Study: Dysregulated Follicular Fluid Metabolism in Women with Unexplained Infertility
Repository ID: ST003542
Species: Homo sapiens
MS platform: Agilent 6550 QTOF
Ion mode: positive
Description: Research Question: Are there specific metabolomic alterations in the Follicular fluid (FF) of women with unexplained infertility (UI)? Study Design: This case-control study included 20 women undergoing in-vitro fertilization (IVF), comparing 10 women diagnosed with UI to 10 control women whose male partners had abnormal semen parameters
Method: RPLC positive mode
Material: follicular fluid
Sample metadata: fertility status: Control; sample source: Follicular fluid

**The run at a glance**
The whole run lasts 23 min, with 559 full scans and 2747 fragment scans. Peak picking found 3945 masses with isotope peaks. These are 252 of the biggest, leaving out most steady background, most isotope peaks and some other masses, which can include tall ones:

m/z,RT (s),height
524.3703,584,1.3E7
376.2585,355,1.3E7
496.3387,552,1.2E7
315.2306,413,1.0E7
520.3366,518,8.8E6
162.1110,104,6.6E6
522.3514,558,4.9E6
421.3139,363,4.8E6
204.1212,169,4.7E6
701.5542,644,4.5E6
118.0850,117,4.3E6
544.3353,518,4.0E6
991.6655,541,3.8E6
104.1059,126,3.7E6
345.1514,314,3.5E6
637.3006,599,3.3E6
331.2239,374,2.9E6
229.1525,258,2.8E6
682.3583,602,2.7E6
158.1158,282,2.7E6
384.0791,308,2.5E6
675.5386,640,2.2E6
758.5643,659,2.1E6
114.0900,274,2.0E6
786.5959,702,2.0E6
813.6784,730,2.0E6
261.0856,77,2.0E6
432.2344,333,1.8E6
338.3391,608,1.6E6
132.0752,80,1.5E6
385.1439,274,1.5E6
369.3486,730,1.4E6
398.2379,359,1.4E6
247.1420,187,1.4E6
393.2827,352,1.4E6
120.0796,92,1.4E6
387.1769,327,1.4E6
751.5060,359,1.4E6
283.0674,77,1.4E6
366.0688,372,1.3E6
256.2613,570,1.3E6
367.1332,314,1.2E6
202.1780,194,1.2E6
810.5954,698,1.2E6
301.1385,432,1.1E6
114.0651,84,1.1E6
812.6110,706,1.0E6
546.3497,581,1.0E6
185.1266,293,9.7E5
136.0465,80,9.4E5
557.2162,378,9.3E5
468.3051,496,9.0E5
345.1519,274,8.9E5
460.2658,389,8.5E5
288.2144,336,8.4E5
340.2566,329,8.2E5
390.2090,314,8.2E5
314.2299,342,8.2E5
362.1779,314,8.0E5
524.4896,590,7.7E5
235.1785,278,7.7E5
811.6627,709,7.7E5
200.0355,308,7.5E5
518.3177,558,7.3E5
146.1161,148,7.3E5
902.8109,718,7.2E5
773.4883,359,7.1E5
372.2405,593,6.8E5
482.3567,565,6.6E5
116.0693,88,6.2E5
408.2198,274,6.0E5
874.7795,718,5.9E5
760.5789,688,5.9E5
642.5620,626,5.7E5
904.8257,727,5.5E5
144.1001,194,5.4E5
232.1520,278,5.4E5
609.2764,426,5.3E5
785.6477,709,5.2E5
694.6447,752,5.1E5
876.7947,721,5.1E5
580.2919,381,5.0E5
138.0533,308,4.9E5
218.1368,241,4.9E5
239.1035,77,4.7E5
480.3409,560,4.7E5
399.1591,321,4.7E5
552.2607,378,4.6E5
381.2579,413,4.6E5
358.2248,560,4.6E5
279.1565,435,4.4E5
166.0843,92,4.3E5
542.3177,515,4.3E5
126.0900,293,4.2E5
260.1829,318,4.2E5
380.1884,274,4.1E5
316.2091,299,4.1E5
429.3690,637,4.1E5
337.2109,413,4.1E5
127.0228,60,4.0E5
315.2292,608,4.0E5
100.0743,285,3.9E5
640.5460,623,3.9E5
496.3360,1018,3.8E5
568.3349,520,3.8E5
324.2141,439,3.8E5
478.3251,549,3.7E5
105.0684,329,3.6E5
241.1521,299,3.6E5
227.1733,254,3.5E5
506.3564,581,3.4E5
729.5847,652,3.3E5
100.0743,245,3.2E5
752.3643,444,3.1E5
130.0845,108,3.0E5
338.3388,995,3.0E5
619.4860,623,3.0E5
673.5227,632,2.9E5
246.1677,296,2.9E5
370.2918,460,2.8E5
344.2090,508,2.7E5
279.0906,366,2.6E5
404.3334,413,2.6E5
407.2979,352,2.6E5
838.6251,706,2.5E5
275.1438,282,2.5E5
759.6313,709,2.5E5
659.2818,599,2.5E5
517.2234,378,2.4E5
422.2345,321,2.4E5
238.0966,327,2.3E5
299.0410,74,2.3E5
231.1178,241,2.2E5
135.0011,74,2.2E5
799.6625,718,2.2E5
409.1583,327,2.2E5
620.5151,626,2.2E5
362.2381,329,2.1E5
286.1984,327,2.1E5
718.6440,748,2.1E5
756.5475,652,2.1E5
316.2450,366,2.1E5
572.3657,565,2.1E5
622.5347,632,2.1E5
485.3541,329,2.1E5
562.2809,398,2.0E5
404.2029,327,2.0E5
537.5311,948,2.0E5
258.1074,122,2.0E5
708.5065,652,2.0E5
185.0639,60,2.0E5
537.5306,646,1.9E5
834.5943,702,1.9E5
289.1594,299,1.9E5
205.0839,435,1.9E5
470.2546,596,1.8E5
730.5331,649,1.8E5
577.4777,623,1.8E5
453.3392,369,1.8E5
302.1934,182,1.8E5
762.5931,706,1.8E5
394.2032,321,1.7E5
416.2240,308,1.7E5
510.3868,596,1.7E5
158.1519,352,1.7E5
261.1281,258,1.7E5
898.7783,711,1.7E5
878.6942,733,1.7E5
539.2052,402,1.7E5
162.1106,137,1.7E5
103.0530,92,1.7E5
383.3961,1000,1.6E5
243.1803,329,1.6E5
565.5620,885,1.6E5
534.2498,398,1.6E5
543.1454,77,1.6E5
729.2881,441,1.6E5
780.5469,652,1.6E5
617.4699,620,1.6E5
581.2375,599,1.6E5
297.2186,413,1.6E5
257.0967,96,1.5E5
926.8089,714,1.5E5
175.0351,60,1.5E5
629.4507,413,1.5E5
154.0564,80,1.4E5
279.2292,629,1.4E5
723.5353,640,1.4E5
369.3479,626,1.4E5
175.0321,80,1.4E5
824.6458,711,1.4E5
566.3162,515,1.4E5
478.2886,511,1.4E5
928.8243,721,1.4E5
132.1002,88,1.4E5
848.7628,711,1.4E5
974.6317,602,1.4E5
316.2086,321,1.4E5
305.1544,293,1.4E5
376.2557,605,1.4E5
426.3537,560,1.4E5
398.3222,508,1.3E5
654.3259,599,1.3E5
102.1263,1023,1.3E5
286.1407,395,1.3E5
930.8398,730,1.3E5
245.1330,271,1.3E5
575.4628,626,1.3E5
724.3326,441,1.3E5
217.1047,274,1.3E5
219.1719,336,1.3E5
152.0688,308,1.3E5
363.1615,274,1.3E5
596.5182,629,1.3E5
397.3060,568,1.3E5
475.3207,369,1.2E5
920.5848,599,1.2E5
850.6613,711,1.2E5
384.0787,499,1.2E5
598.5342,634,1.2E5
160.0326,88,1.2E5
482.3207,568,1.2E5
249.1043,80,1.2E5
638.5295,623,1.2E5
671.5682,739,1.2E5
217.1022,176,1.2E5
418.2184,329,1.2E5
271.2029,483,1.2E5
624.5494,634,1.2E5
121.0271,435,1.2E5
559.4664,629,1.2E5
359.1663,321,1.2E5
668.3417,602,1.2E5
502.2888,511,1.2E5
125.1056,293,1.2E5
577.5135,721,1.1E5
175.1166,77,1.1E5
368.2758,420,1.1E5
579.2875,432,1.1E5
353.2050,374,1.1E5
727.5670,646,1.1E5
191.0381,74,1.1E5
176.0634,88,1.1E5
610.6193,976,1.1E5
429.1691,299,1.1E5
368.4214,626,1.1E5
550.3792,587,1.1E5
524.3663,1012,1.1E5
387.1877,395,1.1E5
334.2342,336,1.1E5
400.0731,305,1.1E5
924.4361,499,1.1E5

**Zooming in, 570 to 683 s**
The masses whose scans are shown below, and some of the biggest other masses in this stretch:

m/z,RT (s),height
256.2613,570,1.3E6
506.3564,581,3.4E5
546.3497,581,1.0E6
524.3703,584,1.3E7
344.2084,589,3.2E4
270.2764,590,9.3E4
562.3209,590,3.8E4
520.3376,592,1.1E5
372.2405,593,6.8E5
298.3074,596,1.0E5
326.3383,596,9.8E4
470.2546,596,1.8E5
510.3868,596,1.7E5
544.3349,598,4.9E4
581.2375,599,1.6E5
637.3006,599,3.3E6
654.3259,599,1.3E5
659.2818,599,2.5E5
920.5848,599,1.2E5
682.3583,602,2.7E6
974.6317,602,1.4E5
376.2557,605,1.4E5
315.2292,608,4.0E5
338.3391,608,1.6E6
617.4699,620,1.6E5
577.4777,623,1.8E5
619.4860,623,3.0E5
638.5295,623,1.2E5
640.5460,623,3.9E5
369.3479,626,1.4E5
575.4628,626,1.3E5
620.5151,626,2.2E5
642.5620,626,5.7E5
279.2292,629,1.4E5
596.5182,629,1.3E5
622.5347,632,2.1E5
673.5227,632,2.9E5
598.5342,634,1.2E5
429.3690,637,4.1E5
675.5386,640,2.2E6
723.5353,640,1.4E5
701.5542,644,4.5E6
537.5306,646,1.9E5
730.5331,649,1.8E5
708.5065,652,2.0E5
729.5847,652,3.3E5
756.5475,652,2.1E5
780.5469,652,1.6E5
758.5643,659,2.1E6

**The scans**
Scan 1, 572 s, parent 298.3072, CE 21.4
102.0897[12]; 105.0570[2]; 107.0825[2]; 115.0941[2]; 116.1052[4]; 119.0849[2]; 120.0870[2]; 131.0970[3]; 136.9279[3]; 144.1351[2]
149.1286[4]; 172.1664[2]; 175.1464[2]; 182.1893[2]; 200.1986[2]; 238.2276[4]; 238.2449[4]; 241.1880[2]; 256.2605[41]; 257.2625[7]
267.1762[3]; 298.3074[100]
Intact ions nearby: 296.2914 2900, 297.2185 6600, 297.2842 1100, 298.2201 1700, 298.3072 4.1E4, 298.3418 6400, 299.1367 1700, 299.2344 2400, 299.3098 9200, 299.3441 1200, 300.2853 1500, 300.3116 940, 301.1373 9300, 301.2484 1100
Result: C19H40NO+; most likely C19H39NO as [M+H]+. No structure assigned.
Peaks: m/z 298.3074 C19H40NO+ (precursor) | m/z 256.2605 C16H34NO+ loss of C3H6 | m/z 200.1986 C12H26NO+ loss of C7H14 | m/z 182.1893 C12H24N+ | m/z 116.1052 C6H14NO+ | m/z 102.0897 C5H12NO+

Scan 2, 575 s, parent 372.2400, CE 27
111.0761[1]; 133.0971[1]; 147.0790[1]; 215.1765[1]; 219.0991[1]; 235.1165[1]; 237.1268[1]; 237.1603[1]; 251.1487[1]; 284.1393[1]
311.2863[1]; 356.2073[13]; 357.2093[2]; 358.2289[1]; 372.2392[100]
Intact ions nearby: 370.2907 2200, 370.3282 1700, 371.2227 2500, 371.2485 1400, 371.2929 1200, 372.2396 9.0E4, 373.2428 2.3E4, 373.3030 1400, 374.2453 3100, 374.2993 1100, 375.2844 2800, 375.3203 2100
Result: No formula scored well. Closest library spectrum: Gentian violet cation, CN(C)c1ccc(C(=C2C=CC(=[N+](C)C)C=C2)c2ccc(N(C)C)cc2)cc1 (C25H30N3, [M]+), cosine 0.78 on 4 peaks; too weak to name it.

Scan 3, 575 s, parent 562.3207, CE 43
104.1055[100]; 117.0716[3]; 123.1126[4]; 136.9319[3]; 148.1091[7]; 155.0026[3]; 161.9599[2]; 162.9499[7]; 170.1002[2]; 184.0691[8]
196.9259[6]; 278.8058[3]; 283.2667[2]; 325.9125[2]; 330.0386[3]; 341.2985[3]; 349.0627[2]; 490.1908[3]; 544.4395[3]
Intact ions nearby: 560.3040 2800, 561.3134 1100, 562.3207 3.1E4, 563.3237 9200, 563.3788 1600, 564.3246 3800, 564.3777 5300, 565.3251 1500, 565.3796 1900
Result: Tentatively the lipid LPC 18:0 (C26H54NO7P, [M+K]+). This ion alone may not settle the call.
Peaks: m/z 104.1055 C5H14NO+

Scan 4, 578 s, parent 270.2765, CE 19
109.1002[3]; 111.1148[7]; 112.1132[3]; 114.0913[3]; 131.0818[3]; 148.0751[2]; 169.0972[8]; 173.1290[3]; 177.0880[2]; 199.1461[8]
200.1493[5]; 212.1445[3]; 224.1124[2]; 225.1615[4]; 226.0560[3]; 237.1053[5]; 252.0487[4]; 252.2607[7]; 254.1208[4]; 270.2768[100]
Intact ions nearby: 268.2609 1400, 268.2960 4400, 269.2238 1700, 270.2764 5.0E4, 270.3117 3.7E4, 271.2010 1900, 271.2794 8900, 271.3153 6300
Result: Ion formula probably C17H36NO+. This scan alone may not settle the call.

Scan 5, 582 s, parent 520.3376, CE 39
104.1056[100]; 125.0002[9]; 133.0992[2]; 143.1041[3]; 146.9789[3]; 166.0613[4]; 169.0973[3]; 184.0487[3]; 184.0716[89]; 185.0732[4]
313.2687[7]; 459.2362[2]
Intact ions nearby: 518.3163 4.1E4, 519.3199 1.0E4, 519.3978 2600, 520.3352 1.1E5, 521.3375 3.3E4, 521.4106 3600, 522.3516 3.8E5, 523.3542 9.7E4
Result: C26H51NO7P+; most likely C26H50NO7P as [M+H]+. No structure assigned.
Peaks: m/z 313.2687 C19H37O3+ | m/z 184.0716 C5H15NO4P+ | m/z 104.1056 C5H14NO+

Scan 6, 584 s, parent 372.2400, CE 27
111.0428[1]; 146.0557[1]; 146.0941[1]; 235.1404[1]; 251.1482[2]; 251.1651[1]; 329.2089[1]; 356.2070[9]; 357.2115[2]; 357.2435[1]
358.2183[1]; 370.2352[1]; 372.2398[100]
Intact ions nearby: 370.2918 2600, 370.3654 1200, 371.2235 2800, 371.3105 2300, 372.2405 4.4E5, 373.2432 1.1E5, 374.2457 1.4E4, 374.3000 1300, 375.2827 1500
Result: Fragments with one fitting formula: 146.0941 C10H12N+. No formula scored well. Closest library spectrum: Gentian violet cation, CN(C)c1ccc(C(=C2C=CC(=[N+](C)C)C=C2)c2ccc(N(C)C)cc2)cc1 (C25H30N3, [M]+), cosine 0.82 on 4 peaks; too weak to name it.

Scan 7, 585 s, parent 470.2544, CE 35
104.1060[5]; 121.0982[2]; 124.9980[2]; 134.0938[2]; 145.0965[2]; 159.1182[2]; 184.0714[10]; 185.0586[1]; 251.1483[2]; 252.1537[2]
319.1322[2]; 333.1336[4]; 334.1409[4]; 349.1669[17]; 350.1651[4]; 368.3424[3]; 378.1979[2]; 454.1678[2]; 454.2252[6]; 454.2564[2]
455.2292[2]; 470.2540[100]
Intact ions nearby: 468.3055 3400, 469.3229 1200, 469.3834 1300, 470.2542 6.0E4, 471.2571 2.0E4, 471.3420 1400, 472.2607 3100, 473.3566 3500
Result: Fragments with one fitting formula: 104.1060 C5H14NO+. Possible markers: 104.1060 (choline). No formula scored well. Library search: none.

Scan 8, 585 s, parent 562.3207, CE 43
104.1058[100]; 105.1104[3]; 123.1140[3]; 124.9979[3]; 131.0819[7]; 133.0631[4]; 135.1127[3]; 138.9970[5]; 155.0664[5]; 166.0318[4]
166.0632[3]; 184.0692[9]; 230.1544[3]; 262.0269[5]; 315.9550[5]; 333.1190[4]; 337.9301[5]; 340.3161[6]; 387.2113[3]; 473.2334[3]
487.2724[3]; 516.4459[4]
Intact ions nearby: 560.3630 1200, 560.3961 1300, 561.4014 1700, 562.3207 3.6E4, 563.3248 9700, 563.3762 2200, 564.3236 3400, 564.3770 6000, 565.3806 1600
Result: Probably LPC 18:0 or its isomer PC O-18:0, C26H54NO7P, as [M+K]+. This ion alone may not settle the call.
Peaks: m/z 340.3161 C21H42NO2+ | m/z 333.1190 C13H27KO5P+ | m/z 133.0631 C9H9O+ | m/z 104.1058 C5H14NO+

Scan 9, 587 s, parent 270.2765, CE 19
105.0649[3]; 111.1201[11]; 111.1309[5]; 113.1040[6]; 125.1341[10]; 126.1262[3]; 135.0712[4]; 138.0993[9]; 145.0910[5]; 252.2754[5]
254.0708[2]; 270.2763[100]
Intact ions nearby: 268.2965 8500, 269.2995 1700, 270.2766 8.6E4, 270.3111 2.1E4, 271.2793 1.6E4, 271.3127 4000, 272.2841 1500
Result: Ion formula probably C17H36NO+. This scan alone may not settle the call.

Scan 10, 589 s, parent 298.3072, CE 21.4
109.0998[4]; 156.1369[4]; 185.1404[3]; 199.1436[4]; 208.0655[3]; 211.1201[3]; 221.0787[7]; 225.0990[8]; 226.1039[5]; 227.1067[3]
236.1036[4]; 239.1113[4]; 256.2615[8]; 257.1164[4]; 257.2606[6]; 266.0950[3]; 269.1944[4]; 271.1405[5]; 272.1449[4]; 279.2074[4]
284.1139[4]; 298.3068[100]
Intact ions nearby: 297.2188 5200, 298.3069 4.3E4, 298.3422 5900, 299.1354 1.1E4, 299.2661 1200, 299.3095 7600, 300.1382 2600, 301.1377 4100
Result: Ion formula probably C19H40NO+.

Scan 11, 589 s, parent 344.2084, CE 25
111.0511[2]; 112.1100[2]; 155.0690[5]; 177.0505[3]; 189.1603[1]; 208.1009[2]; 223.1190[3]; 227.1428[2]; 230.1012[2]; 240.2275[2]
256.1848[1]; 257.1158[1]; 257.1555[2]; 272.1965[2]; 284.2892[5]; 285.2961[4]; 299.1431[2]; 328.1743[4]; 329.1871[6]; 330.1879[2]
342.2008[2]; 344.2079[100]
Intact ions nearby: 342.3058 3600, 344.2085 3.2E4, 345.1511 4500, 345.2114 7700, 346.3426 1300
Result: Ion formula probably C23H26N3+.

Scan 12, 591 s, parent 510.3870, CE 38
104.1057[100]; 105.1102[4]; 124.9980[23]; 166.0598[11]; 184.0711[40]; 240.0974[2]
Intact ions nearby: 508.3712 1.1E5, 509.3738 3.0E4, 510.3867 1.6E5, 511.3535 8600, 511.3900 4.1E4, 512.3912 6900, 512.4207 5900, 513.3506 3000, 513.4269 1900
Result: LPC O-18:0, C26H56NO6P, [M+H]+ (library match).
Peaks: m/z 240.0974 C8H19NO5P+ | m/z 184.0711 C5H15NO4P+ | m/z 124.9980 C2H6O4P+ | m/z 104.1057 C5H14NO+

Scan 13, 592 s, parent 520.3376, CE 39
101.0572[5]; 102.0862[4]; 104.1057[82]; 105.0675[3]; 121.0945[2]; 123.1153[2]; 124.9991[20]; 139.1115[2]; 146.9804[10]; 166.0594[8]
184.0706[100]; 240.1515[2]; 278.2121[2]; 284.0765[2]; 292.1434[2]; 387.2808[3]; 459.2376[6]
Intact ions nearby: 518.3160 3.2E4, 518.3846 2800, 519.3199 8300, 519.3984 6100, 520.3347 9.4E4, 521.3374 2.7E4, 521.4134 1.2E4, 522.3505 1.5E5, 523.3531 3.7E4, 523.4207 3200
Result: C26H51NO7P+; most likely C26H50NO7P as [M+H]+. No structure assigned.
Peaks: m/z 184.0706 C5H15NO4P+ | m/z 124.9991 C2H6O4P+ | m/z 104.1057 C5H14NO+

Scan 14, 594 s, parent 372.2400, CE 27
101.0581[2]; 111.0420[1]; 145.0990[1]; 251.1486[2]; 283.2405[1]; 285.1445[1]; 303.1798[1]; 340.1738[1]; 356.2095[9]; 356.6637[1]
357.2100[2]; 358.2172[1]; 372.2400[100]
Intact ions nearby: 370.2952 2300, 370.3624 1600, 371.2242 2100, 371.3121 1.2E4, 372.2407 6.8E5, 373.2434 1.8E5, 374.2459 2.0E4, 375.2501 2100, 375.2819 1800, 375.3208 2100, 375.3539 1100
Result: Fragments with one fitting formula: 145.0990 C11H13+. No formula scored well. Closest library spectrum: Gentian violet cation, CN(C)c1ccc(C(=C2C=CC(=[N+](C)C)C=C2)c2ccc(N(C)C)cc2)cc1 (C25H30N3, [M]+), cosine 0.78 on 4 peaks; too weak to name it.

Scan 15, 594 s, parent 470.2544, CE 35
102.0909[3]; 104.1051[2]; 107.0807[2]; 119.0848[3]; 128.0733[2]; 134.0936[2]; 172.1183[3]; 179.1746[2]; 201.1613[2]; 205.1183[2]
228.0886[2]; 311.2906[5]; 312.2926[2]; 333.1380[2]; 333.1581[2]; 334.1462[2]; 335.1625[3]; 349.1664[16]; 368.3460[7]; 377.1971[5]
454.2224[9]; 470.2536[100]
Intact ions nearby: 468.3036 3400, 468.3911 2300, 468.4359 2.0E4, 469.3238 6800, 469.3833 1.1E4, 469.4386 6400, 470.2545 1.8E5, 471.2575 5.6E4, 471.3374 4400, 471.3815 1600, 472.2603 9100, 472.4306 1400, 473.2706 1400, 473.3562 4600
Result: Ion formula probably C33H32N3+.
Peaks: m/z 470.2536 C33H32N3+ (precursor) | m/z 454.2224 C32H28N3+ loss of CH4 | m/z 377.1971 C27H25N2+ loss of C6H7N | m/z 349.1664 C25H21N2+ | m/z 335.1625 C25H21N+• | m/z 333.1581 C26H21+ | m/z 201.1613 C15H21+ | m/z 119.0848 C9H11+
Candidates, with the chance of each: victoria blue B, CN(C)c1ccc(C(=C2C=CC(=Nc3ccccc3)c3ccccc32)c2ccc(N(C)C)cc2)cc1 as [M+H]+ (0.29) | victoria blue B, CN(C)c1ccc(C(=C2C=CC(=[N+](C)C)C=C2)c2ccc(Nc3ccccc3)c3ccccc23)cc1 as [M]+ (0.15) | CN(C)c1ccc(C(O)(c2ccc(N(C)C)cc2)c2ccc(Nc3ccccc3)c3ccccc23)cc1 as [M+H-H2O]+ (0.10) | none of these (0.46)

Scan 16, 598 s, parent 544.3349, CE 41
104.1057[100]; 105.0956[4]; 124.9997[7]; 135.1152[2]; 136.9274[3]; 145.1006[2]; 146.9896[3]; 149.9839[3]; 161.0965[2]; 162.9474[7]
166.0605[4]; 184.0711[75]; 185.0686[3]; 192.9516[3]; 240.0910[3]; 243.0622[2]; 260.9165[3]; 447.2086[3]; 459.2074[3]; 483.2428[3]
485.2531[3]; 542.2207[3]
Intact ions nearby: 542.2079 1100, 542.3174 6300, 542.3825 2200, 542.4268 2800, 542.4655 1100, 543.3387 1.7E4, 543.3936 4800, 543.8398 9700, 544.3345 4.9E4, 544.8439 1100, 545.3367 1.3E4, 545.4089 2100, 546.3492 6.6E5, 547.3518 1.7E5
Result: Probably LPC 18:1, C26H52NO7P, as [M+Na]+. This ion alone may not settle the call.
Peaks: m/z 104.1057 C5H14NO+

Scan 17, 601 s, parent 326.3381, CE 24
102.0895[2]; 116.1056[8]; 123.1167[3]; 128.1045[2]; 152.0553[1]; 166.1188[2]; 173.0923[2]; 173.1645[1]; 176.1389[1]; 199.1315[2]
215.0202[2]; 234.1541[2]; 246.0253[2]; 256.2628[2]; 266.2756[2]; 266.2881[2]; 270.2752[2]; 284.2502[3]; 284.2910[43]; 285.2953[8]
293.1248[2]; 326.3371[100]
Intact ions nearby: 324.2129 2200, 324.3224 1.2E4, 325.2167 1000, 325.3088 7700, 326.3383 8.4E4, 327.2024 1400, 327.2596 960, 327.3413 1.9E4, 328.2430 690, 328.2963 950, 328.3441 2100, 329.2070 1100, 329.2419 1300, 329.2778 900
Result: C21H44NO+; most likely C21H43NO as [M+H]+. No structure assigned.
Peaks: m/z 326.3371 C21H44NO+ (precursor) | m/z 284.2910 C18H38NO+ loss of C3H6 | m/z 116.1056 C6H14NO+ | m/z 102.0895 C5H12NO+
Candidates for C21H43NO [M+H]+, with the chance of each: N-propyloctadecanamide, CCCCCCCCCCCCCCCCCC(=O)NCCC (0.18) | N-propan-2-yloctadecanamide, CCCCCCCCCCCCCCCCCC(=O)NC(C)C (0.03) | none of these (0.79)

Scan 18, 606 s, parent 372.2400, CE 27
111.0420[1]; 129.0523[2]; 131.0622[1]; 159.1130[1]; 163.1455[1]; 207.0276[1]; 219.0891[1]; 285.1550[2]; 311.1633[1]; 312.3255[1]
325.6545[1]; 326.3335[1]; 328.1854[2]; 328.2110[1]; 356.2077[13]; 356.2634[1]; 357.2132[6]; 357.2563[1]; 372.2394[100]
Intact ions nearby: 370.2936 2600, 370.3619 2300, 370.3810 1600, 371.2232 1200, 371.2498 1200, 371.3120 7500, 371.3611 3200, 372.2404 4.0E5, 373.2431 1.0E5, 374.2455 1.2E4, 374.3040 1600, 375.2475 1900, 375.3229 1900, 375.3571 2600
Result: Composition C25H30N3+; not identified further. This scan alone may not settle the call.
Peaks: m/z 372.2394 C25H30N3+ (precursor) | m/z 356.2077 C24H26N3+ loss of CH4 | m/z 219.0891 C15H11N2+ | m/z 163.1455 C12H19+

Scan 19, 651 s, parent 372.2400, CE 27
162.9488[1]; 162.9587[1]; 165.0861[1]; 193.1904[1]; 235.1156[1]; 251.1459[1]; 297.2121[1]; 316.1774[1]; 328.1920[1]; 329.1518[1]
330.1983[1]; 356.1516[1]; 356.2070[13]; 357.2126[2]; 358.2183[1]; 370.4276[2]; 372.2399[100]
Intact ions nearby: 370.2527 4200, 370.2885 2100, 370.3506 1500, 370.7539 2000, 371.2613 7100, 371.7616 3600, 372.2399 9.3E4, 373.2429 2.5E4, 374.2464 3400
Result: No formula scored well. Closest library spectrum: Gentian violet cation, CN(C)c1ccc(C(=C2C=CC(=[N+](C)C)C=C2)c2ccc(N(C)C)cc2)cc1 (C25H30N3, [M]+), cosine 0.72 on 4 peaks; too weak to name it.

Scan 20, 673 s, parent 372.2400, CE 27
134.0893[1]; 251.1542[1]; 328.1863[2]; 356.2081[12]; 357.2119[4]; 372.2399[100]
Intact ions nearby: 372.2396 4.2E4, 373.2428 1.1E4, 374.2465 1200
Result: [M]+ of C25H30N3; best candidate, uncertain: Gentian violet cation, CN(C)c1ccc(C(=C2C=CC(=[N+](C)C)C=C2)c2ccc(N(C)C)cc2)cc1. This scan alone may not settle the call.
Peaks: m/z 372.2399 C25H30N3+ (precursor) | m/z 356.2081 C24H26N3+ loss of CH4
Candidates, with the chance of each: Gentian violet cation, CN(C)c1ccc(C(=C2C=CC(=[N+](C)C)C=C2)c2ccc(N(C)C)cc2)cc1 as [M]+ (0.64) | methylrosaniline, CN(C)c1ccc(C(O)(c2ccc(N(C)C)cc2)c2ccc(N(C)C)cc2)cc1 as [M+H-H2O]+ (0.03) | none of these (0.33)

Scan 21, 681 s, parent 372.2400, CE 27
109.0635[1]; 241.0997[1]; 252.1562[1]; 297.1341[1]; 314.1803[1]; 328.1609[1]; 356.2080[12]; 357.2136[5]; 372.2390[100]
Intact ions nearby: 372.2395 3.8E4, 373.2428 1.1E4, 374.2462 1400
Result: [M]+ of C25H30N3; best candidate, uncertain: Gentian violet cation, CN(C)c1ccc(C(=C2C=CC(=[N+](C)C)C=C2)c2ccc(N(C)C)cc2)cc1.
Peaks: m/z 372.2390 C25H30N3+ (precursor) | m/z 356.2080 C24H26N3+ loss of CH4 | m/z 241.0997 C19H13+
Candidates, with the chance of each: Gentian violet cation, CN(C)c1ccc(C(=C2C=CC(=[N+](C)C)C=C2)c2ccc(N(C)C)cc2)cc1 as [M]+ (0.69) | methylrosaniline, CN(C)c1ccc(C(O)(c2ccc(N(C)C)cc2)c2ccc(N(C)C)cc2)cc1 as [M+H-H2O]+ (0.03) | none of these (0.28)

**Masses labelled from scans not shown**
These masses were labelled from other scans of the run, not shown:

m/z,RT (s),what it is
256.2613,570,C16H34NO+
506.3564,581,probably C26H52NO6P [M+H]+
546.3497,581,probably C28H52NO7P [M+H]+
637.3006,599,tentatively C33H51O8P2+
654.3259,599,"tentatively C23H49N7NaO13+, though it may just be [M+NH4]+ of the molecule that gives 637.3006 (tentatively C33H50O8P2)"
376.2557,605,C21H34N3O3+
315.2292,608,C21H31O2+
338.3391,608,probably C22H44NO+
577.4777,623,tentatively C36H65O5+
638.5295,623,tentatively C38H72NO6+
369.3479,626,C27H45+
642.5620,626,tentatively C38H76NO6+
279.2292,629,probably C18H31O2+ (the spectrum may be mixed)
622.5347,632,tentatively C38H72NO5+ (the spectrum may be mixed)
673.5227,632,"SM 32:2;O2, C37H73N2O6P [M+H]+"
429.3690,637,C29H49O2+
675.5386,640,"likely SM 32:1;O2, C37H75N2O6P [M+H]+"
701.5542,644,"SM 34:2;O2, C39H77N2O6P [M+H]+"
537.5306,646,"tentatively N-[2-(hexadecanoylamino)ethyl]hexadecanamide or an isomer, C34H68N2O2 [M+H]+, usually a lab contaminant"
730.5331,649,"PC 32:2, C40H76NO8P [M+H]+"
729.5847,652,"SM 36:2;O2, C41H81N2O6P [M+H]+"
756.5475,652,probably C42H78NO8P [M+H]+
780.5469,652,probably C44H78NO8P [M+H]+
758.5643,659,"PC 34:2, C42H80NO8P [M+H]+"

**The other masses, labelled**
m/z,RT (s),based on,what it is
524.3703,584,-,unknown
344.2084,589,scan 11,tentatively C23H26N3+
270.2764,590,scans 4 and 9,tentatively C17H36NO+
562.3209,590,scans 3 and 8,"likely LPC 18:0 or its isomer PC O-18:0, C26H54NO7P [M+K]+"
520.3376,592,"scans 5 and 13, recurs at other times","probably C26H50NO7P [M+H]+ (perhaps background, or a peak's tail)"
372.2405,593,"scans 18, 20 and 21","tentatively Gentian violet cation, C25H30N3 [M]+, usually a lab contaminant"
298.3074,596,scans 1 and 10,probably C19H39NO [M+H]+
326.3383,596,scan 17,probably C21H43NO [M+H]+
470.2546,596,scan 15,tentatively C33H32N3+
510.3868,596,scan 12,"putatively LPC O-18:0, C26H56NO6P [M+H]+"
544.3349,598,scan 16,"likely LPC 18:1, C26H52NO7P [M+Na]+"
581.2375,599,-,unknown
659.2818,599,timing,probably [M+Na]+ of the molecule that gives 637.3006 (tentatively C33H50O8P2)
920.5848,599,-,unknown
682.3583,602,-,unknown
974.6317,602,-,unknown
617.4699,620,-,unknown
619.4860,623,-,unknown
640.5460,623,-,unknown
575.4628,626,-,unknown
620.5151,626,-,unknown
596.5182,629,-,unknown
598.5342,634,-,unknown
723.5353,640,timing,probably [M+Na]+ of the molecule that gives 701.5542 (SM 34:2;O2)
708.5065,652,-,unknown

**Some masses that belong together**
- At 599 s, 2 masses probably come from one molecule, C33H50O8P2: 637.3006 [M+H]+ and 659.2818 [M+Na]+.
- At 644 s, 2 masses probably come from one molecule, SM 34:2;O2 (C39H77N2O6P): 701.5542 [M+H]+ and 723.5353 [M+Na]+.